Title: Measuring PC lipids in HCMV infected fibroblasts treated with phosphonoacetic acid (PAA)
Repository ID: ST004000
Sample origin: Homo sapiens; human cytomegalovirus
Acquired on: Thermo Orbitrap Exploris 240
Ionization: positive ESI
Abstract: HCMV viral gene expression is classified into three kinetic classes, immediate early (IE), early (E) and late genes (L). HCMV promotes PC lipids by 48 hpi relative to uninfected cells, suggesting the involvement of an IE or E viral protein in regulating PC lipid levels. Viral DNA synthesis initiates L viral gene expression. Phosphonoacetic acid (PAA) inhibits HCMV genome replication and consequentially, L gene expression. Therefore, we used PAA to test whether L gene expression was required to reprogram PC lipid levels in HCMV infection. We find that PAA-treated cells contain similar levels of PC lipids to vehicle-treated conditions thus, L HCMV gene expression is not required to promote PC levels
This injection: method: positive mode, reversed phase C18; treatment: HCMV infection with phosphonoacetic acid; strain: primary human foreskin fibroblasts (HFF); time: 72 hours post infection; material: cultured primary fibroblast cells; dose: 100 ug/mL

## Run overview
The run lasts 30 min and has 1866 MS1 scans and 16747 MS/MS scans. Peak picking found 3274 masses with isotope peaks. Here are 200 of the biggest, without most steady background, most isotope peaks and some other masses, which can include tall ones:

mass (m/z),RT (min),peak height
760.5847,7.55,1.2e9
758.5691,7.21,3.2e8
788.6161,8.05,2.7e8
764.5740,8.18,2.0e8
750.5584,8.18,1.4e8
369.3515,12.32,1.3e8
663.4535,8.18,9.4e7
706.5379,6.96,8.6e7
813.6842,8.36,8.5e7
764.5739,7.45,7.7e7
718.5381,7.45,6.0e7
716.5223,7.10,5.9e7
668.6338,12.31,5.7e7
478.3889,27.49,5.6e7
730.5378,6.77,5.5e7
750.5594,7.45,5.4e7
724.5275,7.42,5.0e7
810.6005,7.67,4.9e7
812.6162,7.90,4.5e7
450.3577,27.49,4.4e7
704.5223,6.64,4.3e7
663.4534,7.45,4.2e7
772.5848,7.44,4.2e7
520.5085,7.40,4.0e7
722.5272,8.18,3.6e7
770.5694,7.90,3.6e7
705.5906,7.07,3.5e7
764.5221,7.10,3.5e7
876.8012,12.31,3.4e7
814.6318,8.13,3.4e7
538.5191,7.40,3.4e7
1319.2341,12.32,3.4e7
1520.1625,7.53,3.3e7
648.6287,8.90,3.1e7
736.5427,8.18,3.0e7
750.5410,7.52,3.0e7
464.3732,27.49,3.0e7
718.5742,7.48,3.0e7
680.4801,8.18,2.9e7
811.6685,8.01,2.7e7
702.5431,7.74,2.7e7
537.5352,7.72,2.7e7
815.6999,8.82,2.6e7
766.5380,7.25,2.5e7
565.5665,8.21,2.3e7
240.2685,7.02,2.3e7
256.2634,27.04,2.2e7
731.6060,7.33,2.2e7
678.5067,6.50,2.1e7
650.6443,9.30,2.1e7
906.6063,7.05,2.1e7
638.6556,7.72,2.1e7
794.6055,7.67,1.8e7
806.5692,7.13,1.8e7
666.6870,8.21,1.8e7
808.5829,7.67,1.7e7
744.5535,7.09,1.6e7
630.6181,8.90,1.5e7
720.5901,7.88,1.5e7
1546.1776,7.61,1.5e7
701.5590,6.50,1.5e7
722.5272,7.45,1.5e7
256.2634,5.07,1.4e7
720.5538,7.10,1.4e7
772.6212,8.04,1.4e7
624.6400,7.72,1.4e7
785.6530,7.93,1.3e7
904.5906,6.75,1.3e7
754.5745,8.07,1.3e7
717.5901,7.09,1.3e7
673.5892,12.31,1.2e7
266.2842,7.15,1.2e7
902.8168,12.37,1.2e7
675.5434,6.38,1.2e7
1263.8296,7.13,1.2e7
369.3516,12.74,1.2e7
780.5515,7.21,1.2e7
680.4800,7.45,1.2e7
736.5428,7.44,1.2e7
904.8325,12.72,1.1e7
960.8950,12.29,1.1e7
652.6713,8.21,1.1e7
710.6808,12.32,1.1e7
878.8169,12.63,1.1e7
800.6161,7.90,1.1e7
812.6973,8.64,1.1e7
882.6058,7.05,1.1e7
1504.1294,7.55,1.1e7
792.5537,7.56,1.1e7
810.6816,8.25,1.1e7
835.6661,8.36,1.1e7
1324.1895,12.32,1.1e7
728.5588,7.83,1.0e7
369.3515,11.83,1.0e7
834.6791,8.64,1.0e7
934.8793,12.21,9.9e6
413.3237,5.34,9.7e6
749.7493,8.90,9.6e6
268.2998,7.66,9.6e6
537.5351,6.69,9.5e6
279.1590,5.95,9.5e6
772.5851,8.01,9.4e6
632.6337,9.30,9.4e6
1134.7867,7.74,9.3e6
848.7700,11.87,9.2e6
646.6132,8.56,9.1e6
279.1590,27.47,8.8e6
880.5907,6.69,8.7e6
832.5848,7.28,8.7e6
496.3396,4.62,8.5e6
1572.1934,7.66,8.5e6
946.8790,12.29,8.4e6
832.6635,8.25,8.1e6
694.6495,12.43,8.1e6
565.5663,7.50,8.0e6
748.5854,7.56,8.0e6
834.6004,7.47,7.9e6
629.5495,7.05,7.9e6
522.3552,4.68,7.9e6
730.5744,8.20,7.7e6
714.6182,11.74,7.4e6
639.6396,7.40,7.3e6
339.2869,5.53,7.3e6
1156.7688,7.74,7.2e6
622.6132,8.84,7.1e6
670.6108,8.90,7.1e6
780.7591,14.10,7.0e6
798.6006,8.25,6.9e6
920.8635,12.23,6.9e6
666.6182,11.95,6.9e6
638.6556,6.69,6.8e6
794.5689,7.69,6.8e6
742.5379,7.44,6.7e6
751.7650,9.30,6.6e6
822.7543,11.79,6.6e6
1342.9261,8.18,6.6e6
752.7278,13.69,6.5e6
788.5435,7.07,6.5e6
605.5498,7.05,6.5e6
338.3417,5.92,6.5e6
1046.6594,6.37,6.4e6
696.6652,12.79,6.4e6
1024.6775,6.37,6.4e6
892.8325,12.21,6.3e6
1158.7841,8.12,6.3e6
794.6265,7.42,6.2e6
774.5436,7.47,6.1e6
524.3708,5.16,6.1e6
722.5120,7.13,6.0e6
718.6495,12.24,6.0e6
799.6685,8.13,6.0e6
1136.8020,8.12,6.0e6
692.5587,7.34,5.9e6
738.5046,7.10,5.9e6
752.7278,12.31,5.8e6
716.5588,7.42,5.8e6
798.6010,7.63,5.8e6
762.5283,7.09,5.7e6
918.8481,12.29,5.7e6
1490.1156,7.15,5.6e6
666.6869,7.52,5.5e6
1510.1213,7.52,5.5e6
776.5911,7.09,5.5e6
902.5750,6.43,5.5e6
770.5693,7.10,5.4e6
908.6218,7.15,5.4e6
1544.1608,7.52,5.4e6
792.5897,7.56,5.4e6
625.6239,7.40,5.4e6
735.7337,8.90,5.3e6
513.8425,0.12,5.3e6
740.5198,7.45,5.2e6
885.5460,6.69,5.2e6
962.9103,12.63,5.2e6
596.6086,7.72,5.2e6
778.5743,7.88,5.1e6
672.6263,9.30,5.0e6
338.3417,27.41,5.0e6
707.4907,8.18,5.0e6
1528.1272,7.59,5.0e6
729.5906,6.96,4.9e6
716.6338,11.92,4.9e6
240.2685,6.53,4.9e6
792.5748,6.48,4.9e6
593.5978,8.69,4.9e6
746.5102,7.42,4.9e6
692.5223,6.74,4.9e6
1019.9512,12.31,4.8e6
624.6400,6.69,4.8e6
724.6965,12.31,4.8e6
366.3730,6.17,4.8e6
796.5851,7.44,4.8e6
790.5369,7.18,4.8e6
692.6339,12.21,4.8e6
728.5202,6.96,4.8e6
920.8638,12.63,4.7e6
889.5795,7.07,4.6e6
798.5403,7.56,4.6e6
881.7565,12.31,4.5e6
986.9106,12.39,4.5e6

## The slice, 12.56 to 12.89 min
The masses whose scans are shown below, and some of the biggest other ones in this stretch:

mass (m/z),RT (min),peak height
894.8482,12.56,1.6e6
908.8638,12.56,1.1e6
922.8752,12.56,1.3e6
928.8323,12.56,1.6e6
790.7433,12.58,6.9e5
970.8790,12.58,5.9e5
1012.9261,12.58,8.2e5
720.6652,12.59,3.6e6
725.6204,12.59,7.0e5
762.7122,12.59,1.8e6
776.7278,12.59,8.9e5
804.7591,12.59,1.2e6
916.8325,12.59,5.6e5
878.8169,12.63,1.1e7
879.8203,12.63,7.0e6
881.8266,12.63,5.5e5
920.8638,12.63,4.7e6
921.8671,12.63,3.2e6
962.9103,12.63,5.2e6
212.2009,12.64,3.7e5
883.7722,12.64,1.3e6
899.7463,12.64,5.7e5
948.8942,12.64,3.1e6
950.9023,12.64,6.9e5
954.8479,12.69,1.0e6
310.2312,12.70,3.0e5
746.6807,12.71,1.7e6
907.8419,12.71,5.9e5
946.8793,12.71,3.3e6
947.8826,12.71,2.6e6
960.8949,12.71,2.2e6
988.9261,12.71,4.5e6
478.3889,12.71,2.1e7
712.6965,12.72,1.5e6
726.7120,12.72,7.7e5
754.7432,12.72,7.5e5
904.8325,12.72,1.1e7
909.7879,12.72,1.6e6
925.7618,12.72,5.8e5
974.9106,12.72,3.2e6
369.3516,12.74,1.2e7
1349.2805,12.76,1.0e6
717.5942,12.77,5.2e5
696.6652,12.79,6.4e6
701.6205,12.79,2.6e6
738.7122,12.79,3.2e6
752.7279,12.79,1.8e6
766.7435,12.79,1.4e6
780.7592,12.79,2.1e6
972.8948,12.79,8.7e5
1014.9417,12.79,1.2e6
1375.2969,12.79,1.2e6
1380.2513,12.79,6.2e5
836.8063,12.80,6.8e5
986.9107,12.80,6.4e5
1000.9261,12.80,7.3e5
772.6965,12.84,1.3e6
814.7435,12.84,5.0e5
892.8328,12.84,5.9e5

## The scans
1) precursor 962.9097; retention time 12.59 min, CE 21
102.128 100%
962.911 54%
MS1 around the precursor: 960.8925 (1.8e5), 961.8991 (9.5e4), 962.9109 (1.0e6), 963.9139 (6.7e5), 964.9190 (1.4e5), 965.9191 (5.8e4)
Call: Tentative composition C61H120NO6+. A better scan would help confirm this. Confidence 0.80.

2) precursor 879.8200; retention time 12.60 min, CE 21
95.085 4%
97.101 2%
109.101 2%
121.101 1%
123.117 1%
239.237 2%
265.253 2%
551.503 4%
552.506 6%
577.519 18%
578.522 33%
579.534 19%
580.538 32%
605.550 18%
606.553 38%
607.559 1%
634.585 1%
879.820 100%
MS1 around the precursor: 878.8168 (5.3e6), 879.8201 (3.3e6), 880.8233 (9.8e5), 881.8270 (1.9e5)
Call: Ion formula C55H108NO6+; adduct and structure open. The selected precursor is its M+1 isotope peak.

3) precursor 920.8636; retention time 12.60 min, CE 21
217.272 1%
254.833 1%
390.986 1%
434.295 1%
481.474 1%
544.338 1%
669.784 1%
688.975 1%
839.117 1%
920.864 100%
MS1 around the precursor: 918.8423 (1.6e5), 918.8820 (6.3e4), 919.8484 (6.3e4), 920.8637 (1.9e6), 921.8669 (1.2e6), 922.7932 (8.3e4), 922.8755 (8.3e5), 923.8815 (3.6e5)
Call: Tentative composition C58H114NO6+. A better scan would help confirm this.

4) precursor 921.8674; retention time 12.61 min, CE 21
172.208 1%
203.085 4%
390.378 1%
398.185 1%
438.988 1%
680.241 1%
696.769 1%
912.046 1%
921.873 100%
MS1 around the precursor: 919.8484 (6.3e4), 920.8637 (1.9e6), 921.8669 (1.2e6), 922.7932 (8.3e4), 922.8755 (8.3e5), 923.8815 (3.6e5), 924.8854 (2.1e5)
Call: Tentative composition C58H114NO6+. The selected precursor is its M+1 isotope peak.

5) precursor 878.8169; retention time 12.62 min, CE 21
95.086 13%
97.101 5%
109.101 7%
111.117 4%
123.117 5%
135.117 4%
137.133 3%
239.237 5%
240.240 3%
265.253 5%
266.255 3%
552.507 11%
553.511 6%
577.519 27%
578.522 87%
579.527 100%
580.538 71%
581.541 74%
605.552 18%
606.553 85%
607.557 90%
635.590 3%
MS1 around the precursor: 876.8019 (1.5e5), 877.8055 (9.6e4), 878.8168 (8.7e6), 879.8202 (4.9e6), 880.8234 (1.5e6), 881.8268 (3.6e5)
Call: Ion formula C55H108NO6+; adduct and structure open.

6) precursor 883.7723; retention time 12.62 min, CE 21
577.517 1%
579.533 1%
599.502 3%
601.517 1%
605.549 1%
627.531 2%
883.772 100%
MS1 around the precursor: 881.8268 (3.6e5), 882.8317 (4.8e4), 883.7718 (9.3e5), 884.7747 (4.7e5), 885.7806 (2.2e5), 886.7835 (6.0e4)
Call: Elutes with scan 5, and together they fit one molecule, C55H104O6, as [M+NH4]+ there and [M+Na]+ here. So this ion is probably C55H104NaO6+.
Annotated peaks:
m/z 883.772 precursor
m/z 627.531 C39H72NaO4+
m/z 601.517 C37H70NaO4+
m/z 599.502 C37H68NaO4+
m/z 577.517 C35H70NaO4+

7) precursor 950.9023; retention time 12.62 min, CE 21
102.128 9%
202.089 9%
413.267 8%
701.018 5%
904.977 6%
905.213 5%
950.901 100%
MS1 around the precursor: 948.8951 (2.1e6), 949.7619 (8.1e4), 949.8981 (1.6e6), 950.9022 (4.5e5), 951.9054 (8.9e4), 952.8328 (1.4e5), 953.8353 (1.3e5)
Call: Tentative composition C60H118NO6+. The selected precursor is its M+2 isotope peak.

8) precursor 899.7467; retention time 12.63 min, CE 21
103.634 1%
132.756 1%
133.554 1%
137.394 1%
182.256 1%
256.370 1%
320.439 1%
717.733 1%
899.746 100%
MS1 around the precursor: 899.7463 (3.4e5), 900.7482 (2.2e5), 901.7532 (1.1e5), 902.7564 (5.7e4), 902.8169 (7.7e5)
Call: Elutes with scan 6, and the two masses fit one molecule, C55H104O6, as [M+Na]+ there and [M+K]+ here. That would make the ion C55H104KO6+.

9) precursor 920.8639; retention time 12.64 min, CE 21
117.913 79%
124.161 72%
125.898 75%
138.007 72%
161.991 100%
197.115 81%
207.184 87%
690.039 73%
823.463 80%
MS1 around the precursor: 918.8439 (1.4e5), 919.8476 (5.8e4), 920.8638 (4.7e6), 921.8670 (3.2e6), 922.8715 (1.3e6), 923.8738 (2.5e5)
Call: Tentative composition C58H114NO6+. Some main peaks are unassigned, so the spectrum may be mixed.

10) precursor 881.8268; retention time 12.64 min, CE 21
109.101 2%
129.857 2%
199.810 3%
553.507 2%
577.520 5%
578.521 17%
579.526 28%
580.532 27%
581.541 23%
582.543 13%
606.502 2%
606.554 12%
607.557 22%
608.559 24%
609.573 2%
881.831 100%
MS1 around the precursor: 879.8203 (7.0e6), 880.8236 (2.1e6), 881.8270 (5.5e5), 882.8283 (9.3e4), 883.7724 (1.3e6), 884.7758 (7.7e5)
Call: Tentative composition C54H109N2O6+. This ion alone may not settle the call.

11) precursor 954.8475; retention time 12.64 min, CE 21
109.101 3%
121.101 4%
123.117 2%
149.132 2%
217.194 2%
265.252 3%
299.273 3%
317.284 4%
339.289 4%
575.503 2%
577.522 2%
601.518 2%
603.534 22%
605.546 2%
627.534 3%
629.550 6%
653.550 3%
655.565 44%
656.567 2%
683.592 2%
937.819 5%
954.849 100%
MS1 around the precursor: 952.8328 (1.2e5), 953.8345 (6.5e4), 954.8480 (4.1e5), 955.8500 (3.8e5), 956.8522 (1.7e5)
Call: Lipid: TG 58:5 (C61H108O6, [M+NH4]+).
Annotated peaks:
m/z 954.849 precursor
m/z 937.819 C61H109O6+
m/z 655.565 C43H75O4+
m/z 653.550 C43H73O4+
m/z 629.550 C41H73O4+
m/z 627.534 C41H71O4+
m/z 603.534 C39H71O4+
m/z 601.518 C39H69O4+
m/z 575.503 C37H67O4+
m/z 339.289 C21H39O3+
m/z 317.284 C22H37O+
m/z 299.273 C22H35+
m/z 265.252 C18H33O+
m/z 217.194 C16H25+
m/z 123.117 C9H15+
m/z 121.101 C9H13+
m/z 109.101 C8H13+

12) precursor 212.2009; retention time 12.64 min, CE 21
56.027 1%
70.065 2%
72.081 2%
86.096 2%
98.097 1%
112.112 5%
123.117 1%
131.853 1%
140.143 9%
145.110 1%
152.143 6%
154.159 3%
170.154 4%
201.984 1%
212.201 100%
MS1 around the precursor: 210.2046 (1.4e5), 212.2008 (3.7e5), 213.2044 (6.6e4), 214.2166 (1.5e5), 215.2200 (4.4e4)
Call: Ion formula C13H26NO+; adduct and structure open. Confidence 0.99.
Annotated peaks:
m/z 212.201 precursor
m/z 170.154 C10H20NO+
m/z 154.159 C10H20N+
m/z 152.143 C10H18N+
m/z 140.143 C9H18N+
m/z 123.117 C9H15+
m/z 112.112 C7H14N+
m/z 98.097 C6H12N+
m/z 86.096 C5H12N+
m/z 72.081 C4H10N+
m/z 70.065 C4H8N+

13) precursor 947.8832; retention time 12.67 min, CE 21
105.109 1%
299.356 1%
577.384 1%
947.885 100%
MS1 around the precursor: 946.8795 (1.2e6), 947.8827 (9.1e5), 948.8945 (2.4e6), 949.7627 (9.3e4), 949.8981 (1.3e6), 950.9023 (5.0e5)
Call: Tentative composition C60H116NO6+. The selected precursor is its M+1 isotope peak.

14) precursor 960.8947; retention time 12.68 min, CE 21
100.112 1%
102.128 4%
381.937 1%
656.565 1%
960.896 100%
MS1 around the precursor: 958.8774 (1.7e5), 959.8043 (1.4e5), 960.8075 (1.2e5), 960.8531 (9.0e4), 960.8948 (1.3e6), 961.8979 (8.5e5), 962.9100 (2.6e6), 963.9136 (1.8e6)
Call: Tentative composition C61H118NO6+. A better scan would help confirm this. Confidence 0.80.

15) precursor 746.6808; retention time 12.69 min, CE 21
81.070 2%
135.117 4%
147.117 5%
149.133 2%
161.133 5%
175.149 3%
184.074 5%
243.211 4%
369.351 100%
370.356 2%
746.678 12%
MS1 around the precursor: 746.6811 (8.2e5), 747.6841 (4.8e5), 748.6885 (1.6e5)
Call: [M+NH4]+ of CE 24:4, C51H84O2 (rule-based lipid annotation). The chain is known only by its carbons and double bonds.
Annotated peaks:
m/z 746.678 precursor
m/z 369.351 C27H45+
m/z 243.211 C18H27+
m/z 161.133 C12H17+
m/z 147.117 C11H15+
m/z 135.117 C10H15+

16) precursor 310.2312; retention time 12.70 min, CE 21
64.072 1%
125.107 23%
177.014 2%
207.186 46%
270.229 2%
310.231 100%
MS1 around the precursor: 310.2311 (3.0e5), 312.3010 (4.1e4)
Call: Tentative composition C17H32N3S+. A better scan would help confirm this. Confidence 0.79.
Annotated peaks:
m/z 310.231 precursor
m/z 207.186 C13H23N2+
m/z 125.107 C7H13N2+
Possible structures for C17H31N3S [M+H]+ (probability):
N,N'-dicyclohexylthiomorpholine-4-carboximidamide, C1CCC(N=C(NC2CCCCC2)N2CCSCC2)CC1 (0.10)
something else (0.90)

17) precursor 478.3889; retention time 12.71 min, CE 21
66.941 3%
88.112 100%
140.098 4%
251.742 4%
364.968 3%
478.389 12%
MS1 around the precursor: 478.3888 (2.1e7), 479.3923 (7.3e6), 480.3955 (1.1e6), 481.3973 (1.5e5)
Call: Tentative composition C29H52NO4+. Confidence 0.62. Class: Steroids and steroid derivatives.
Annotated peaks:
m/z 478.389 precursor
m/z 88.112 C5H14N+

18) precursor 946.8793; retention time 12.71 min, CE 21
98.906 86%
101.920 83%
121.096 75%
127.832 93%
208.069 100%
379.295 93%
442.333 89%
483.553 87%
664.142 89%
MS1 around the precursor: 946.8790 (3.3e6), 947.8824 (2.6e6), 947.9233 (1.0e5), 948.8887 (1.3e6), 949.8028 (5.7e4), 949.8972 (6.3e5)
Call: Tentative composition C60H116NO6+. Some main peaks are unassigned, so the spectrum may be mixed.

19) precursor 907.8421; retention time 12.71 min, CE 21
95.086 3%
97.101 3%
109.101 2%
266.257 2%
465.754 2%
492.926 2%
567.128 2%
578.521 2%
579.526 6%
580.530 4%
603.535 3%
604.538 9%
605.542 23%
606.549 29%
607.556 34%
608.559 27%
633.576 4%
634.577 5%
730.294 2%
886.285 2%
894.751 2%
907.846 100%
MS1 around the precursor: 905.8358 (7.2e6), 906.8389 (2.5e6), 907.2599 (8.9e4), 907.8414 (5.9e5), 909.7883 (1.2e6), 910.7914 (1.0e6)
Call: No confident match or formula.

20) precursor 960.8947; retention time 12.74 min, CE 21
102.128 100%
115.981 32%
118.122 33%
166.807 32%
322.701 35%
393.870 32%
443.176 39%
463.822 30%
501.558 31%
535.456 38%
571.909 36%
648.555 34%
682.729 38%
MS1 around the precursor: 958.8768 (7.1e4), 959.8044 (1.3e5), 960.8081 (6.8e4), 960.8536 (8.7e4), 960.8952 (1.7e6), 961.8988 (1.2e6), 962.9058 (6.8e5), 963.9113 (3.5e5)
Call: Tentative composition C61H118NO6+.

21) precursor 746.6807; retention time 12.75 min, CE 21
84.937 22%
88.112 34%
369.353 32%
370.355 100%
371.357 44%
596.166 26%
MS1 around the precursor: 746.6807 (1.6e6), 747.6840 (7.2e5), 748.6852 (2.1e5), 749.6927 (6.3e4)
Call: Tentative composition C51H88NO2+. Some main peaks are unassigned, so the spectrum may be mixed.

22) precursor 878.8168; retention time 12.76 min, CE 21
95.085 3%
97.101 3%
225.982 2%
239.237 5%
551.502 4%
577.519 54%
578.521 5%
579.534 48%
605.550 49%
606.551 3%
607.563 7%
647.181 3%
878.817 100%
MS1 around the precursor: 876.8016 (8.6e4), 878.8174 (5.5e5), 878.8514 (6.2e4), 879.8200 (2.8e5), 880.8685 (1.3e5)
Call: Comes out with scan 6, and together they fit one molecule, C55H104O6, as [M+Na]+ there and [M+NH4]+ here. [M+NH4]+ of TG 52:1, C55H104O6 (rule-based lipid annotation).
Annotated peaks:
m/z 878.817 precursor
m/z 605.550 C39H73O4+
m/z 579.534 C37H71O4+
m/z 577.519 C37H69O4+
m/z 551.502 C35H67O4+
m/z 239.237 C16H31O+
m/z 97.101 C7H13+
m/z 95.085 C7H11+

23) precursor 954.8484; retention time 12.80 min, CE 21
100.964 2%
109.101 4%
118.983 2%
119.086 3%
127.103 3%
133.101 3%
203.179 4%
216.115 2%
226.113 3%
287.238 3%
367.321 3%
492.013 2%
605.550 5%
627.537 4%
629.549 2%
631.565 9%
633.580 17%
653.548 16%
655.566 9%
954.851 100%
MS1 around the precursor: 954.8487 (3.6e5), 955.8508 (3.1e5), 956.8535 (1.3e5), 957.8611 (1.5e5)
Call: triacylglycerol; TG 58:5; C61H108O6; [M+NH4]+.
Annotated peaks:
m/z 954.851 precursor
m/z 655.566 C43H75O4+
m/z 633.580 C41H77O4+
m/z 631.565 C41H75O4+
m/z 629.549 C41H73O4+
m/z 605.550 C39H73O4+
m/z 367.321 C23H43O3+
m/z 287.238 C20H31O+
m/z 216.115 C14H16O2+•
m/z 203.179 C15H23+
m/z 133.101 C10H13+
m/z 119.086 C9H11+
m/z 109.101 C8H13+

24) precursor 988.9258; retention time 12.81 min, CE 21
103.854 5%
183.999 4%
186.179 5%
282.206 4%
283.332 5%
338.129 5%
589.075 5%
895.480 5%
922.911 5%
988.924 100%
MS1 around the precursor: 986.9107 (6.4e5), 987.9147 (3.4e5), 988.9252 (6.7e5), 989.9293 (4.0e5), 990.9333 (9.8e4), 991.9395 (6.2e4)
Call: Tentative composition C63H122NO6+.

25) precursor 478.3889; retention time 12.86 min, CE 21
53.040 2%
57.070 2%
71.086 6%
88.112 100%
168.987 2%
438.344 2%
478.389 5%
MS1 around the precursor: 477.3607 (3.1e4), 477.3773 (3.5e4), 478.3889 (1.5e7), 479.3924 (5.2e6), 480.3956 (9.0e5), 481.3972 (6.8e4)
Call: Tentative composition C29H52NO4+. Confidence 0.86. Class: Steroids and steroid derivatives.
Annotated peaks:
m/z 478.389 precursor
m/z 88.112 C5H14N+
m/z 71.086 C5H11+

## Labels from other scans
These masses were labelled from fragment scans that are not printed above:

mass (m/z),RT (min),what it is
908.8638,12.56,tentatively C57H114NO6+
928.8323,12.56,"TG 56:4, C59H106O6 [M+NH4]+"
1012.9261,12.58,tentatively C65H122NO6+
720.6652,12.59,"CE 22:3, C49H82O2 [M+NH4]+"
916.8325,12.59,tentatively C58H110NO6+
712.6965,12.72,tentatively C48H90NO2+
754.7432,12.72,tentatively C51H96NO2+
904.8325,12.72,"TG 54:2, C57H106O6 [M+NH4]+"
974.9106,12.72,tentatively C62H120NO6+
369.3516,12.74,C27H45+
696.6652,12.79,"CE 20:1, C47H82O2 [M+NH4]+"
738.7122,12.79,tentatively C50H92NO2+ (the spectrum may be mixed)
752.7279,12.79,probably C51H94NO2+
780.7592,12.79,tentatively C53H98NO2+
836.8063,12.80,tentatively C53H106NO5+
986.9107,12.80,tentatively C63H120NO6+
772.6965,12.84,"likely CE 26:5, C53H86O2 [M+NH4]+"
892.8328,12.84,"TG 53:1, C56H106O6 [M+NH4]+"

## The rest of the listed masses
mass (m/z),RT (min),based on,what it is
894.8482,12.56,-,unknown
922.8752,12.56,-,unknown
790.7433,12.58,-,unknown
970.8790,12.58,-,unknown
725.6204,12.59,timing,probably [M+Na]+ of the molecule that gives 720.6652 (CE 22:3)
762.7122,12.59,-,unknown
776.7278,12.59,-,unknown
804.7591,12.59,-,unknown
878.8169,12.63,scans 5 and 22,"TG 52:1, C55H104O6 [M+NH4]+"
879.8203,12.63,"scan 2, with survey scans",probably an isotope peak of 878.8169
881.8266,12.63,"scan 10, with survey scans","probably an isotope peak of 878.8169, and not the ion that its scan alone suggests"
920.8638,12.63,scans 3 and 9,tentatively C58H114NO6+
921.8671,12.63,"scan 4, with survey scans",probably an isotope peak of 920.8638
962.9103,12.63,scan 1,tentatively C61H120NO6+
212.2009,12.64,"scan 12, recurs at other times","C13H26NO+ (perhaps background, or a peak's tail)"
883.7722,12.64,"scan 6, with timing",probably [M+Na]+ of the molecule that gives 878.8169 (TG 52:1)
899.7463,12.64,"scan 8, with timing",probably [M+K]+ of the molecule that gives 878.8169 (TG 52:1)
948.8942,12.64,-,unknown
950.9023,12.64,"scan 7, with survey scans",probably an isotope peak of 948.8942
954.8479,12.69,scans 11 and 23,"TG 58:5, C61H108O6 [M+NH4]+"
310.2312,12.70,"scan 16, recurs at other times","tentatively C17H32N3S+ (perhaps background, or a peak's tail)"
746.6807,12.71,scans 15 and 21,"CE 24:4, C51H84O2 [M+NH4]+"
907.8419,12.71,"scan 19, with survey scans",probably an isotope peak of 904.8325
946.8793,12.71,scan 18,tentatively C60H116NO6+ (the spectrum may be mixed)
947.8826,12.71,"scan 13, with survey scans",probably an isotope peak of 946.8793
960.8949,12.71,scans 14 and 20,tentatively C61H118NO6+
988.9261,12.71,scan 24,tentatively C63H122NO6+
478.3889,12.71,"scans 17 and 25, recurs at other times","tentatively C29H52NO4+ (perhaps background, or a peak's tail)"
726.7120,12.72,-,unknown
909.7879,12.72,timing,probably [M+Na]+ of the molecule that gives 904.8325 (TG 54:2)
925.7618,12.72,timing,probably [M+K]+ of the molecule that gives 904.8325 (TG 54:2)
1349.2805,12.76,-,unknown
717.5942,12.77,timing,probably [M+K]+ of the molecule that gives 696.6652 (CE 20:1)
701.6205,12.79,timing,probably [M+Na]+ of the molecule that gives 696.6652 (CE 20:1)
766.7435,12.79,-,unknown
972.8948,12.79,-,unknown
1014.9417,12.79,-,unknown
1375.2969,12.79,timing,probably [2M+NH4]+ of the molecule that gives 696.6652 (CE 20:1)
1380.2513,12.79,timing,probably [2M+Na]+ of the molecule that gives 696.6652 (CE 20:1)
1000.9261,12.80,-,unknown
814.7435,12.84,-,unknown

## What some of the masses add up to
- At 12.59 min, 2 masses probably come from one molecule, CE 22:3 (C49H82O2): 720.6652 [M+NH4]+ and 725.6204 [M+Na]+.
- At 12.63 min, 3 masses probably come from one molecule, TG 52:1 (C55H104O6): 878.8169 [M+NH4]+, 883.7722 [M+Na]+ and 899.7463 [M+K]+.
- At 12.72 min, 3 masses probably come from one molecule, TG 54:2 (C57H106O6): 904.8325 [M+NH4]+, 909.7879 [M+Na]+ and 925.7618 [M+K]+.
- At 12.79 min, 5 masses probably come from one molecule, CE 20:1 (C47H82O2): 696.6652 [M+NH4]+, 701.6205 [M+Na]+, 717.5942 [M+K]+, 1380.2513 [2M+Na]+ and 1375.2969 [2M+NH4]+.